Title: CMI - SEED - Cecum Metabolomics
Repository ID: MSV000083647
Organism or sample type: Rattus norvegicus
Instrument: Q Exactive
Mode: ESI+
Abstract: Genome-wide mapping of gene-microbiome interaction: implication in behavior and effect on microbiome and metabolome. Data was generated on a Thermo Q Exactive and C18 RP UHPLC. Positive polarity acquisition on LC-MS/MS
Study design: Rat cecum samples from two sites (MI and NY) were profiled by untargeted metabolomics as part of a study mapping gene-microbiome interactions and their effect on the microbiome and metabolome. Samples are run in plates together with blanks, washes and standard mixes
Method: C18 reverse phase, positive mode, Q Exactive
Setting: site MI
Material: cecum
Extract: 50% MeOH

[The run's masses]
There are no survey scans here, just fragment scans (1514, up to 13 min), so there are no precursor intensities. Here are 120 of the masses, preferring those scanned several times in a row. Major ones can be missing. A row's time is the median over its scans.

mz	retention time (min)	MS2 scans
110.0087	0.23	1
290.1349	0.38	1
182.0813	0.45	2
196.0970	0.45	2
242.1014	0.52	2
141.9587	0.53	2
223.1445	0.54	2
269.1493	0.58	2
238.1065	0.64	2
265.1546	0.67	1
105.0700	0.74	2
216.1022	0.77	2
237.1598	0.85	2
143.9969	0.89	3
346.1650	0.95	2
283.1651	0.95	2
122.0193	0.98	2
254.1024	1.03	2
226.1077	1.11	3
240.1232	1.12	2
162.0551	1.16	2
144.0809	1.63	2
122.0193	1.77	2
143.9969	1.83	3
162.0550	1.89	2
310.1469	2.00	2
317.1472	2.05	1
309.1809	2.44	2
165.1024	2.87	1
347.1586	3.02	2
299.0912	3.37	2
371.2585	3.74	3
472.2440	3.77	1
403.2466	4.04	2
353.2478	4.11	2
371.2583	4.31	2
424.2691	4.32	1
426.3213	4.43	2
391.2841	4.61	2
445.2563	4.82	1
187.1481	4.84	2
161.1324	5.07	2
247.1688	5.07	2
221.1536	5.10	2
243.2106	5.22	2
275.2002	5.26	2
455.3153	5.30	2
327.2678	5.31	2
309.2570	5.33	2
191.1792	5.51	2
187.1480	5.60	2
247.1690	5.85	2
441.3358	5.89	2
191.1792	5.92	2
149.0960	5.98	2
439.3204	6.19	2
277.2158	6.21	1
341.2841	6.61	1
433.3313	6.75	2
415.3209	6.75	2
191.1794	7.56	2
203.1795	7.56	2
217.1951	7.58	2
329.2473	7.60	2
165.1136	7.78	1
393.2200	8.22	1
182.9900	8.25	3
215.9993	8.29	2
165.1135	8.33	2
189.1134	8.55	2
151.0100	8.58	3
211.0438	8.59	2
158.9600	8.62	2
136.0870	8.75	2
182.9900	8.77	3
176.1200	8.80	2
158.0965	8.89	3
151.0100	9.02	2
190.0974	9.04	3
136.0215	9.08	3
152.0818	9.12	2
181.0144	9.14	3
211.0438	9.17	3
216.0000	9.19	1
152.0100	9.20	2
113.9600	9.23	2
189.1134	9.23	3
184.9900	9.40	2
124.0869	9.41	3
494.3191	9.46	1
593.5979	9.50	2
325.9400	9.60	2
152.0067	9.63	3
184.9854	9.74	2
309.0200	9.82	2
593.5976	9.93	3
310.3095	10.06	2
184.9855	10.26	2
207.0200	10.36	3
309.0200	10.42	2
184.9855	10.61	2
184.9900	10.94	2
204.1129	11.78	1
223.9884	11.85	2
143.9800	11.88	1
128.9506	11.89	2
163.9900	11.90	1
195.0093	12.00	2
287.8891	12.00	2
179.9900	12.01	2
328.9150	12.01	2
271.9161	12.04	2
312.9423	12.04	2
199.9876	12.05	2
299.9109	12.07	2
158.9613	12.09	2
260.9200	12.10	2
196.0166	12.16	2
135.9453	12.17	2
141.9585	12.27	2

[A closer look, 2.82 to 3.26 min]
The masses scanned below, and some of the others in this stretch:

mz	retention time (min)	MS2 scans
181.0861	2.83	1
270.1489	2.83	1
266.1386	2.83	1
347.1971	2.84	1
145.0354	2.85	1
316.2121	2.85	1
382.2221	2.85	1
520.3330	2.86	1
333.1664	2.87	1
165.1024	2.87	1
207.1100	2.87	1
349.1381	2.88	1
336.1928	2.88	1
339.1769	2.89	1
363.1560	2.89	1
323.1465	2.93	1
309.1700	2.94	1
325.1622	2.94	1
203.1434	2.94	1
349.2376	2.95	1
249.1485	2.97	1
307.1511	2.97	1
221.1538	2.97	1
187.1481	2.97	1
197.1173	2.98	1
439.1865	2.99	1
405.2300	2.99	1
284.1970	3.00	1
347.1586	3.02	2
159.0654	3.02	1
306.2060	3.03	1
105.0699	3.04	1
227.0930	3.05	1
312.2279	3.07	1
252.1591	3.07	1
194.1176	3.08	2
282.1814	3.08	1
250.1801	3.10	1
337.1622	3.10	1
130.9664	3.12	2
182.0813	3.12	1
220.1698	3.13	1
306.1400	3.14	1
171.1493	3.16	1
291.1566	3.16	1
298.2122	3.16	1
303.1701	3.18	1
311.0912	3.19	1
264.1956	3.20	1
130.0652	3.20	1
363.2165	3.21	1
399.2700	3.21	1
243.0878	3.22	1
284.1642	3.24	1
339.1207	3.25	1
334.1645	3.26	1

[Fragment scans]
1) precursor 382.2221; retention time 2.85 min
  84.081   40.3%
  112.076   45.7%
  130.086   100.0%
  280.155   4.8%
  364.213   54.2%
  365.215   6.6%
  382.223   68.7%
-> C20H32NO6+; most likely C20H31NO6 as [M+H]+. No structure assigned. Confidence 0.96. Likely class: Prenol lipids.
Peaks:
  382.223 = precursor
  364.213 = C20H30NO5+ loss of H2O
  280.155 = C15H22NO4+
  130.086 = C6H12NO2+
  112.076 = C6H10NO+
  84.081 = C5H10N+

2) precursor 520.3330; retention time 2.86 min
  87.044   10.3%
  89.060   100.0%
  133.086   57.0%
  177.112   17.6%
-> Neutral formula C22H46O12 ([M+NH4]+); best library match undecaethylene glycol, SMILES OCCOCCOCCOCCOCCOCCOCCOCCOCCOCCOCCO. (Organic oxygen compounds > Organooxygen compounds).
Peaks:
  177.112 = C8H17O4+ (*CCOCCOCCOCCO)
  133.086 = C6H13O3+ (*CCOCCOCCO)
  89.060 = C4H9O2+ (*CCOCCO)
  87.044 = C4H7O2+

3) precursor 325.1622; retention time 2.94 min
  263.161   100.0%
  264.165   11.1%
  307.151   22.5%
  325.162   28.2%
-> C15H26NaO6+; most likely C15H26O6 as [M+Na]+. No structure assigned. Confidence 0.99.
Peaks:
  325.162 = precursor
  307.151 = C15H24NaO5+ loss of H2O
  263.161 = C14H24NaO3+ loss of CH2O3

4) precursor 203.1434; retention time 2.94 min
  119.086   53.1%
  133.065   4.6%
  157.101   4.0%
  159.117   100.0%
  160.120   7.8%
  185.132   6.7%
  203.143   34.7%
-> Ion formula C14H19O+; adduct and structure open. Confidence 0.99.
Peaks:
  203.143 = precursor
  185.132 = C14H17+ loss of H2O
  159.117 = C12H15+ loss of C2H4O
  157.101 = C12H13+ loss of C2H6O
  133.065 = C9H9O+ loss of C5H10
  119.086 = C9H11+ loss of C5H8O

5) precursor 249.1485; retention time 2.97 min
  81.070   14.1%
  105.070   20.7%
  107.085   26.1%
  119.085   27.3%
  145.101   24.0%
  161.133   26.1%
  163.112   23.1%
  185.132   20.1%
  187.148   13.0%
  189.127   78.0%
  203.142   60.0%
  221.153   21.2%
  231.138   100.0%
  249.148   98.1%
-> Ion formula C15H21O3+; adduct and structure open. Confidence 1.00. Likely class: Prenol lipids.
Peaks:
  249.148 = precursor
  231.138 = C15H19O2+ loss of H2O
  221.153 = C14H21O2+ loss of CO
  203.142 = C14H19O+ loss of CH2O2
  189.127 = C13H17O+ loss of C2H4O2
  187.148 = C14H19+ loss of CH2O3
  185.132 = C14H17+ loss of CH2O2 + H2O
  163.112 = C11H15O+ loss of C4H6O2
  161.133 = C12H17+ loss of C3H4O3
  145.101 = C11H13+
  119.085 = C9H11+
  107.085 = C8H11+
  105.070 = C8H9+
  81.070 = C6H9+

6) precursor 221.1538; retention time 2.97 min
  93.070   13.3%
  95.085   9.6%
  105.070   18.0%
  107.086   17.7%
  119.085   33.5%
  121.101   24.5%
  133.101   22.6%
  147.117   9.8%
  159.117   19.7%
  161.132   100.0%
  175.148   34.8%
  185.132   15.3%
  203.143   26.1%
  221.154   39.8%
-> Ion formula C14H21O2+; adduct and structure open. Confidence 1.00.
Peaks:
  221.154 = precursor
  203.143 = C14H19O+ loss of H2O
  185.132 = C14H17+ loss of 2 H2O
  175.148 = C13H19+ loss of CH2O2
  161.132 = C12H17+ loss of C2H4O2
  159.117 = C12H15+ loss of C2H6O2
  147.117 = C11H15+ loss of C3H6O2
  133.101 = C10H13+ loss of C4H8O2
  121.101 = C9H13+
  119.085 = C9H11+
  107.086 = C8H11+
  105.070 = C8H9+
  95.085 = C7H11+
  93.070 = C7H9+

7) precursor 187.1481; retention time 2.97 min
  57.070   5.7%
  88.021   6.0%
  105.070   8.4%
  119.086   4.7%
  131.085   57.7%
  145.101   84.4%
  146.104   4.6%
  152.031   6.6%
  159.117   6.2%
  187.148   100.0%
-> Ion formula C14H19+; adduct and structure open. Confidence 1.00.
Peaks:
  187.148 = precursor
  159.117 = C12H15+ loss of C2H4
  145.101 = C11H13+ loss of C3H6
  131.085 = C10H11+ loss of C4H8
  119.086 = C9H11+ loss of C5H8
  105.070 = C8H9+ loss of C6H10
  57.070 = C4H9+

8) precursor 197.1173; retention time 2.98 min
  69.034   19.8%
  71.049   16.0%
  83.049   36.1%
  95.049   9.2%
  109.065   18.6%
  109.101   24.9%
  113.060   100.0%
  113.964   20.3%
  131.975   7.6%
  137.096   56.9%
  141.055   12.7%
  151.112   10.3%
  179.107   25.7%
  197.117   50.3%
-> Ion formula C11H17O3+; adduct and structure open. Confidence 0.99.
Peaks:
  197.117 = precursor
  179.107 = C11H15O2+ loss of H2O
  151.112 = C10H15O+ loss of CH2O2
  141.055 = C7H9O3+ loss of C4H8
  137.096 = C9H13O+ loss of C2H4O2
  113.060 = C6H9O2+ loss of C5H8O
  109.101 = C8H13+ loss of C3H4O3
  109.065 = C7H9O+ loss of C4H8O2
  95.049 = C6H7O+
  83.049 = C5H7O+
  71.049 = C4H7O+
  69.034 = C4H5O+

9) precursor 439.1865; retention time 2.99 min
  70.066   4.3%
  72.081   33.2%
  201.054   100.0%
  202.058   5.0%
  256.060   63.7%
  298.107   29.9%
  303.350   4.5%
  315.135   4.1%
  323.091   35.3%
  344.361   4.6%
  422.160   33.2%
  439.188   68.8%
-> Ion formula probably C24H27N2O6+. Confidence 0.88.
Peaks:
  439.188 = precursor
  422.160 = C24H24NO6+ loss of NH3
  323.091 = C19H15O5+
  315.135 = C17H19N2O4+
  298.107 = C17H16NO4+
  256.060 = C14H10NO4+
  201.054 = C12H9O3+
  72.081 = C4H10N+
  70.066 = C4H8N+

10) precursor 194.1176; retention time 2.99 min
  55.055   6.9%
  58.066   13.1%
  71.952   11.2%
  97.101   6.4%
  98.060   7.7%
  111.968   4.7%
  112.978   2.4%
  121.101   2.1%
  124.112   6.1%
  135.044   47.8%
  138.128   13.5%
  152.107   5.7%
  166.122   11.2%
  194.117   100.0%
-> Ion formula C11H16NO2+; adduct and structure open. Confidence 0.98.
Peaks:
  194.117 = precursor
  166.122 = C10H16NO+ loss of CO
  152.107 = C9H14NO+ loss of C2H2O
  138.128 = C9H16N+ loss of C2O2
  135.044 = C8H7O2+ loss of C3H9N
  124.112 = C8H14N+ loss of C3H2O2
  121.101 = C9H13+ loss of C2H3NO2
  98.060 = C5H8NO+ loss of C6H8O
  97.101 = C7H13+ loss of C4H3NO2
  58.066 = C3H8N+
  55.055 = C4H7+
Candidates for C11H16NO2 [M]+, with the chance of each:
  (4-carboxyphenyl)methyl-trimethylazanium, C[N+](C)(C)Cc1ccc(C(=O)O)cc1 18%
  (3-carboxyphenyl)methyl-trimethylazanium, C[N+](C)(C)Cc1cccc(C(=O)O)c1 13%
  something else 69%

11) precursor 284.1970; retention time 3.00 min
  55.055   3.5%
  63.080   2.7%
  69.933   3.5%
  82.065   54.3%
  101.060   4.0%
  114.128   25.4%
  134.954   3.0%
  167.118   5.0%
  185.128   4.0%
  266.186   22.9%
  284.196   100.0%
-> Formula C14H25N3O3 ([M+H]+), rings plus double bonds: 4. No structure assigned.
Peaks:
  284.196 = precursor
  266.186 = C14H24N3O2+ loss of H2O
  185.128 = C9H17N2O2+ loss of C5H9NO
  167.118 = C9H15N2O+
  114.128 = C7H16N+
  101.060 = C5H9O2+
  82.065 = C5H8N+
  55.055 = C4H7+

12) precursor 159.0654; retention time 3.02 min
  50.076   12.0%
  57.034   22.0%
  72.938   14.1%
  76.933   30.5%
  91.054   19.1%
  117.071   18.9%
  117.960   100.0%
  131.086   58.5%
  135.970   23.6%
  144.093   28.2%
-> Reads as inorganic or metal-containing ion. A better scan would help confirm this. Confidence 0.78.

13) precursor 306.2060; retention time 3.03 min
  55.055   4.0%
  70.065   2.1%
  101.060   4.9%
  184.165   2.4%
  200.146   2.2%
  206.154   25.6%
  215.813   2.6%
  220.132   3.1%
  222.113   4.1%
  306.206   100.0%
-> Ion formula C18H28NO3+; adduct and structure open. Confidence 0.97.
Peaks:
  306.206 = precursor
  222.113 = C12H16NO3+ loss of C6H12
  220.132 = C13H18NO2+ loss of C5H10O
  206.154 = C13H20NO+
  101.060 = C5H9O2+
  70.065 = C4H8N+
  55.055 = C4H7+

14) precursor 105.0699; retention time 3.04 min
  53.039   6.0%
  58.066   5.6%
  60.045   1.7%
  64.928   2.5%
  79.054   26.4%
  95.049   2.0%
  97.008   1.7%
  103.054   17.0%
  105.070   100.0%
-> Ion formula C8H9+; adduct and structure open. Confidence 1.00.
Peaks:
  105.070 = precursor
  79.054 = C6H7+ loss of C2H2
  53.039 = C4H5+ loss of C4H4

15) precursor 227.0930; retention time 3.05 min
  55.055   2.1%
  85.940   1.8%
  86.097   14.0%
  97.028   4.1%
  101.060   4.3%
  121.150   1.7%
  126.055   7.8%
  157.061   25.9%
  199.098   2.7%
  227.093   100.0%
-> Losses from the precursor: CO to 199.098. Small ions: 101.060 C5H9O2+, 97.028 C5H5O2+, 86.097 C5H12N+, 55.055 C4H7+.

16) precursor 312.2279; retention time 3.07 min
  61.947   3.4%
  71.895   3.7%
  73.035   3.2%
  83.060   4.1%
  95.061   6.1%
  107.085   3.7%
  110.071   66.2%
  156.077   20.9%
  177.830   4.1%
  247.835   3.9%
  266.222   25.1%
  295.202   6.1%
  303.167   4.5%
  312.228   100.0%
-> C16H30N3O3+; most likely C16H29N3O3 as [M+H]+. No structure assigned. Confidence 0.82. Likely class: Carboxylic acids and derivatives.
Peaks:
  312.228 = precursor
  295.202 = C16H27N2O3+ loss of NH3
  266.222 = C15H28N3O+ loss of CH2O2
  156.077 = C6H10N3O2+
  110.071 = C5H8N3+
  107.085 = C8H11+
  95.061 = C5H7N2+
  83.060 = C4H7N2+
Candidates for C16H29N3O3 [M+H]+, with the chance of each:
  O=C(O)C(Cc1cnc[nH]1)NCCCCCCCCCCO (in silico) 5%
  CCCCCCCCCC(O)NC(Cc1cnc[nH]1)C(=O)O (in silico) 4%
  CC(CCCCCCCCO)NC(Cc1cnc[nH]1)C(=O)O (in silico) 3%
  something else 88%

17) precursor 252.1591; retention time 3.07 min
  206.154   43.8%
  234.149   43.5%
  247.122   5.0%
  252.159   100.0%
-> C14H22NO3+; most likely C14H21NO3 as [M+H]+. No structure assigned. Confidence 0.71.
Peaks:
  252.159 = precursor
  234.149 = C14H20NO2+ loss of H2O
  206.154 = C13H20NO+ loss of CH2O2
Candidates for C14H21NO3 [M+H]+, with the chance of each:
  CCN1C(=O)C2C3CC4C(OC1(C(C)C)C42)C3O 7%
  CCCCN1CCC2C=CCC(C(=O)O)C2C1=O 6%
  something else 87%

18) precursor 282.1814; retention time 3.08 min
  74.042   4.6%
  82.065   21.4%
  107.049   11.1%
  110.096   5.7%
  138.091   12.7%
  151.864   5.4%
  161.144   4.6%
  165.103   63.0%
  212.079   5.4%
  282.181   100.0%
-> Ranked ion formulas (unconfirmed): C14H24N3O3+, score 0.87. If right, neutral C14H23N3O3, [M+H]+. Under C14H24N3O3+: peaks explained: 165.103 C9H13N2O+, 138.091 C8H12NO+, 110.096 C7H12N+, 107.049 C7H7O+, 82.065 C5H8N+.

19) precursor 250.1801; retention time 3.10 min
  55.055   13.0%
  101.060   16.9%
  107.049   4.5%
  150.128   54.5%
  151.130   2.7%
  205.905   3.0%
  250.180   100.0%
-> Ion formula C15H24NO2+; adduct and structure open. Confidence 1.00.
Peaks:
  250.180 = precursor
  150.128 = C10H16N+
  107.049 = C7H7O+
  101.060 = C5H9O2+
  55.055 = C4H7+

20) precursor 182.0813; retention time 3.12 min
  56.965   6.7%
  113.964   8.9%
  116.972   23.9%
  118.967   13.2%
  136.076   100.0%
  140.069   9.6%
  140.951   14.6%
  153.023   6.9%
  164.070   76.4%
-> C9H12NO3+; most likely C9H11NO3 as [M+H]+. No structure assigned. Confidence 0.88.
Peaks:
  164.070 = C9H10NO2+ loss of H2O
  136.076 = C8H10NO+ loss of CH2O2
Candidates for C9H11NO3 [M+H]+, with the chance of each:
  Tyrosine, NC(Cc1ccc(O)cc1)C(=O)O 13%
  something else 87%

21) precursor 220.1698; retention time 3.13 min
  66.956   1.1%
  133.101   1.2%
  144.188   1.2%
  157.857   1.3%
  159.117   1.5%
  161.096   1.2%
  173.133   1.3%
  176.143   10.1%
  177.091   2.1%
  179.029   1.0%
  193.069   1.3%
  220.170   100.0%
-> C14H22NO+; most likely C14H21NO as [M+H]+. No structure assigned. Confidence 0.81.
Peaks:
  220.170 = precursor
  176.143 = C12H18N+ loss of C2H4O
  173.133 = C13H17+ loss of CH5NO
  161.096 = C11H13O+ loss of C3H9N
  159.117 = C12H15+ loss of C2H7NO
  133.101 = C10H13+ loss of C4H9NO
Candidates for C14H21NO [M+H]+, with the chance of each:
  CC(=O)C1C2C(CN1C)C1CCC2C12CC2 9%
  2-methyl-5-(2,3,5,6-tetramethylphenyl)-1,3-oxazolidine, Cc1cc(C)c(C)c(C2CNC(C)O2)c1C 5%
  5-methoxy-N-propyl-1,2,3,4-tetrahydronaphthalen-2-amine, CCCNC1CCc2c(cccc2OC)C1 3%
  something else 83%

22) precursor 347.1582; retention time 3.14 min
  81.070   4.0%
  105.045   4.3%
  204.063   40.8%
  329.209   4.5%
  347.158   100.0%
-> Ion formula probably C16H24N2NaO5+. Confidence 0.51.
Peaks:
  347.158 = precursor
  204.063 = C9H11NNaO3+
  105.045 = C6H5N2+
  81.070 = C6H9+

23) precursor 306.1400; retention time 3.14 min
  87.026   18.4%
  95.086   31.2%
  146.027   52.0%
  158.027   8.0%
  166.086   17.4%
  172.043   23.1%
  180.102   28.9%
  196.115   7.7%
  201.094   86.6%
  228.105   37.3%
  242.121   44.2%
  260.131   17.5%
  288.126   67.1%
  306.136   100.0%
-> Small ions: 95.086 C7H11+.

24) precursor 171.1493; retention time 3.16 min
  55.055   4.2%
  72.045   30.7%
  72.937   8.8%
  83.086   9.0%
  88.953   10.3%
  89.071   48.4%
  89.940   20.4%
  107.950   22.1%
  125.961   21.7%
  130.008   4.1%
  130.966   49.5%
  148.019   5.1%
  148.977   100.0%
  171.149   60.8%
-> Ion formula probably C9H19N2O+. Some main peaks are unassigned, so the spectrum may be mixed.

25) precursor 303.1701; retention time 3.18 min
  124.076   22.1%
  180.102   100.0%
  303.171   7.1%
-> Ion formula probably C17H23N2O3+. Confidence 0.53.
Peaks:
  303.171 = precursor
  180.102 = C10H14NO2+
  124.076 = C7H10NO+

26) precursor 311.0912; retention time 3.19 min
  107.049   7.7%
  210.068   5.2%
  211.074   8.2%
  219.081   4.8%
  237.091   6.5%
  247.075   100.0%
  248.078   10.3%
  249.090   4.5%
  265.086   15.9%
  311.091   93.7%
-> C18H15O5+; most likely C18H14O5 as [M+H]+. No structure assigned. Confidence 0.97.
Peaks:
  311.091 = precursor
  265.086 = C17H13O3+ loss of CH2O2
  249.090 = C17H13O2+ loss of CH2O3
  247.075 = C17H11O2+ loss of CH2O2 + H2O
  237.091 = C16H13O2+ loss of C2H2O3
  219.081 = C16H11O+ loss of C2H4O4
  107.049 = C7H7O+

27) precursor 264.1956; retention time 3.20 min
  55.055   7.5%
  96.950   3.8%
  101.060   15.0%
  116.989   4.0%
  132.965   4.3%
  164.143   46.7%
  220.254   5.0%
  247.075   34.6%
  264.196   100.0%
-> Ion formula probably C16H26NO2+. A better scan would help confirm this. Confidence 0.74.
Peaks:
  264.196 = precursor
  164.143 = C11H18N+
  101.060 = C5H9O2+
  55.055 = C4H7+

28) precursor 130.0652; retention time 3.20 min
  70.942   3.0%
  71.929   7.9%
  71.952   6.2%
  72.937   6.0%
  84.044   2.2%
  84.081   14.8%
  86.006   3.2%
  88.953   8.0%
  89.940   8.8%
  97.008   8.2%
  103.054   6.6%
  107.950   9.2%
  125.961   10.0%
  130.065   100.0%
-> Ion formula probably C9H8N+. A better scan would help confirm this.

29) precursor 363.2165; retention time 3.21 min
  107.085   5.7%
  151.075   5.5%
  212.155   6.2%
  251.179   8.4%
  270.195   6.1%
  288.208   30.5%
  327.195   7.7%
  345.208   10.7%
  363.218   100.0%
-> Ion formula probably C21H31O5+. Confidence 0.87. Likely class: Steroids and steroid derivatives.
Peaks:
  363.218 = precursor
  327.195 = C21H27O3+ loss of 2 H2O
  288.208 = C19H28O2+•
  251.179 = C19H23+
  151.075 = C9H11O2+
  107.085 = C8H11+
Candidates for C21H30O5 [M+H]+, with the chance of each:
  CC12CCC(=O)C=C1CCC1C2C(=O)CC2(C)C1CCC2(O)C(O)CO 44%
  CC12CCC(=O)CC1CCC1C2C2CC34C(OC(O)C(O)C3CCC14)O2 8%
  CC12CCC(=O)C=C1C(O)CC1C2CCC2(C)C1CCC2(O)C(=O)CO 5%
  something else 43%

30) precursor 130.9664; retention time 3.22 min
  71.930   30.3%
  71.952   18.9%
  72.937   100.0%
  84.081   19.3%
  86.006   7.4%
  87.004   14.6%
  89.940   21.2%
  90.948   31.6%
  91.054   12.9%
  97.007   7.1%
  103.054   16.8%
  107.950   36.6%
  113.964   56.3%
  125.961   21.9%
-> Reads as inorganic or metal-containing ion. Confidence 0.80.

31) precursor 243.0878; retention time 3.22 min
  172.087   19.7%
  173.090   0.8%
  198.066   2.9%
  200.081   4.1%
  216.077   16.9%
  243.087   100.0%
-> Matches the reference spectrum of lumichrome. Formula C12H10N4O2, ion [M+H]+, structure Cc1cc2nc3nc(O)nc(O)c3nc2cc1C. Class: Organoheterocyclic compounds > Pteridines and derivatives.
Peaks:
  243.087 = precursor
  216.077 = C11H10N3O2+ loss of HCN
  200.081 = C11H10N3O+ loss of HNCO
  198.066 = C11H8N3O+ loss of CH3NO
  172.087 = C10H10N3+ loss of C2HNO2

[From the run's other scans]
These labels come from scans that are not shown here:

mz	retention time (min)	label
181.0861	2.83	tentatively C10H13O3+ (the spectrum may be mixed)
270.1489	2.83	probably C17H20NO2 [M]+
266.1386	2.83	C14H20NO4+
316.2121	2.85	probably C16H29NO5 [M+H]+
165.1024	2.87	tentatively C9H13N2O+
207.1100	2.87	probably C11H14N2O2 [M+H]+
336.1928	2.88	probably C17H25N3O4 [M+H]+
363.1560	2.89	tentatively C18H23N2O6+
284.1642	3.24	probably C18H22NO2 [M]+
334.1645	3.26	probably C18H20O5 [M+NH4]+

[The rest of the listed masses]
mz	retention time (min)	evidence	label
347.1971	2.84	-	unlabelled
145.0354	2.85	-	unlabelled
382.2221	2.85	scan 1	probably C20H31NO6 [M+H]+
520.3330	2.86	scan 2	putatively undecaethylene glycol, C22H46O12 [M+NH4]+, usually a lab contaminant
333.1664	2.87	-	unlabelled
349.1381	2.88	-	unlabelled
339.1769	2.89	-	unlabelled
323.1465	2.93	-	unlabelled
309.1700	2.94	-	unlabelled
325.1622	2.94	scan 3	probably C15H26O6 [M+Na]+
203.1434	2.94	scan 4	C14H19O+
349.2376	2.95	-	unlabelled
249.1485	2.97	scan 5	C15H21O3+
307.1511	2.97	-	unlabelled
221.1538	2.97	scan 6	C14H21O2+
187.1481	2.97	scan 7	C14H19+
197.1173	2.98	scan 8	C11H17O3+
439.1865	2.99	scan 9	tentatively C24H27N2O6+
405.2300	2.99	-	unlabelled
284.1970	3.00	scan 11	probably C14H25N3O3 [M+H]+
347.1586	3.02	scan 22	tentatively C16H24N2NaO5+
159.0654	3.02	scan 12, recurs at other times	probably an inorganic or metal-containing ion (perhaps background, or a peak's tail)
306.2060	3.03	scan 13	C18H28NO3+
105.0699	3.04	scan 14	C8H9+
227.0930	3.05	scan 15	unlabelled
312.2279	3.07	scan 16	probably C16H29N3O3 [M+H]+
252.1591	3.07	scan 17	probably C14H21NO3 [M+H]+
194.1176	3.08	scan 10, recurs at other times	C11H16NO2+ (perhaps background, or a peak's tail)
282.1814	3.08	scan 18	unlabelled
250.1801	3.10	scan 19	C15H24NO2+
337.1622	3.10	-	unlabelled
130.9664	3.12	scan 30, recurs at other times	probably an inorganic or metal-containing ion (perhaps background, or a peak's tail)
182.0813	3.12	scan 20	probably C9H11NO3 [M+H]+
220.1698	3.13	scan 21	probably C14H21NO [M+H]+
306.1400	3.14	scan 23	unlabelled
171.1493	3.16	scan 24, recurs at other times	tentatively C9H19N2O+ (the spectrum may be mixed) (perhaps background, or a peak's tail)
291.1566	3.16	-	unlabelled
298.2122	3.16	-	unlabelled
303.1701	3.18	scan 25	tentatively C17H23N2O3+
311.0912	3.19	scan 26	probably C18H14O5 [M+H]+
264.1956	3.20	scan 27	tentatively C16H26NO2+
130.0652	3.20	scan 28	tentatively C9H8N+
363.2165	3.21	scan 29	tentatively C21H31O5+
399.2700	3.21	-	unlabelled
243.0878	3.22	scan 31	putatively lumichrome, C12H10N4O2 [M+H]+
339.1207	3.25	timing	probably [M+Na]+ of the molecule that gives 334.1645 (C18H20O5)

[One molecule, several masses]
- At 3.26 min, 2 masses probably come from one molecule, C18H20O5: 334.1645 [M+NH4]+ and 339.1207 [M+Na]+.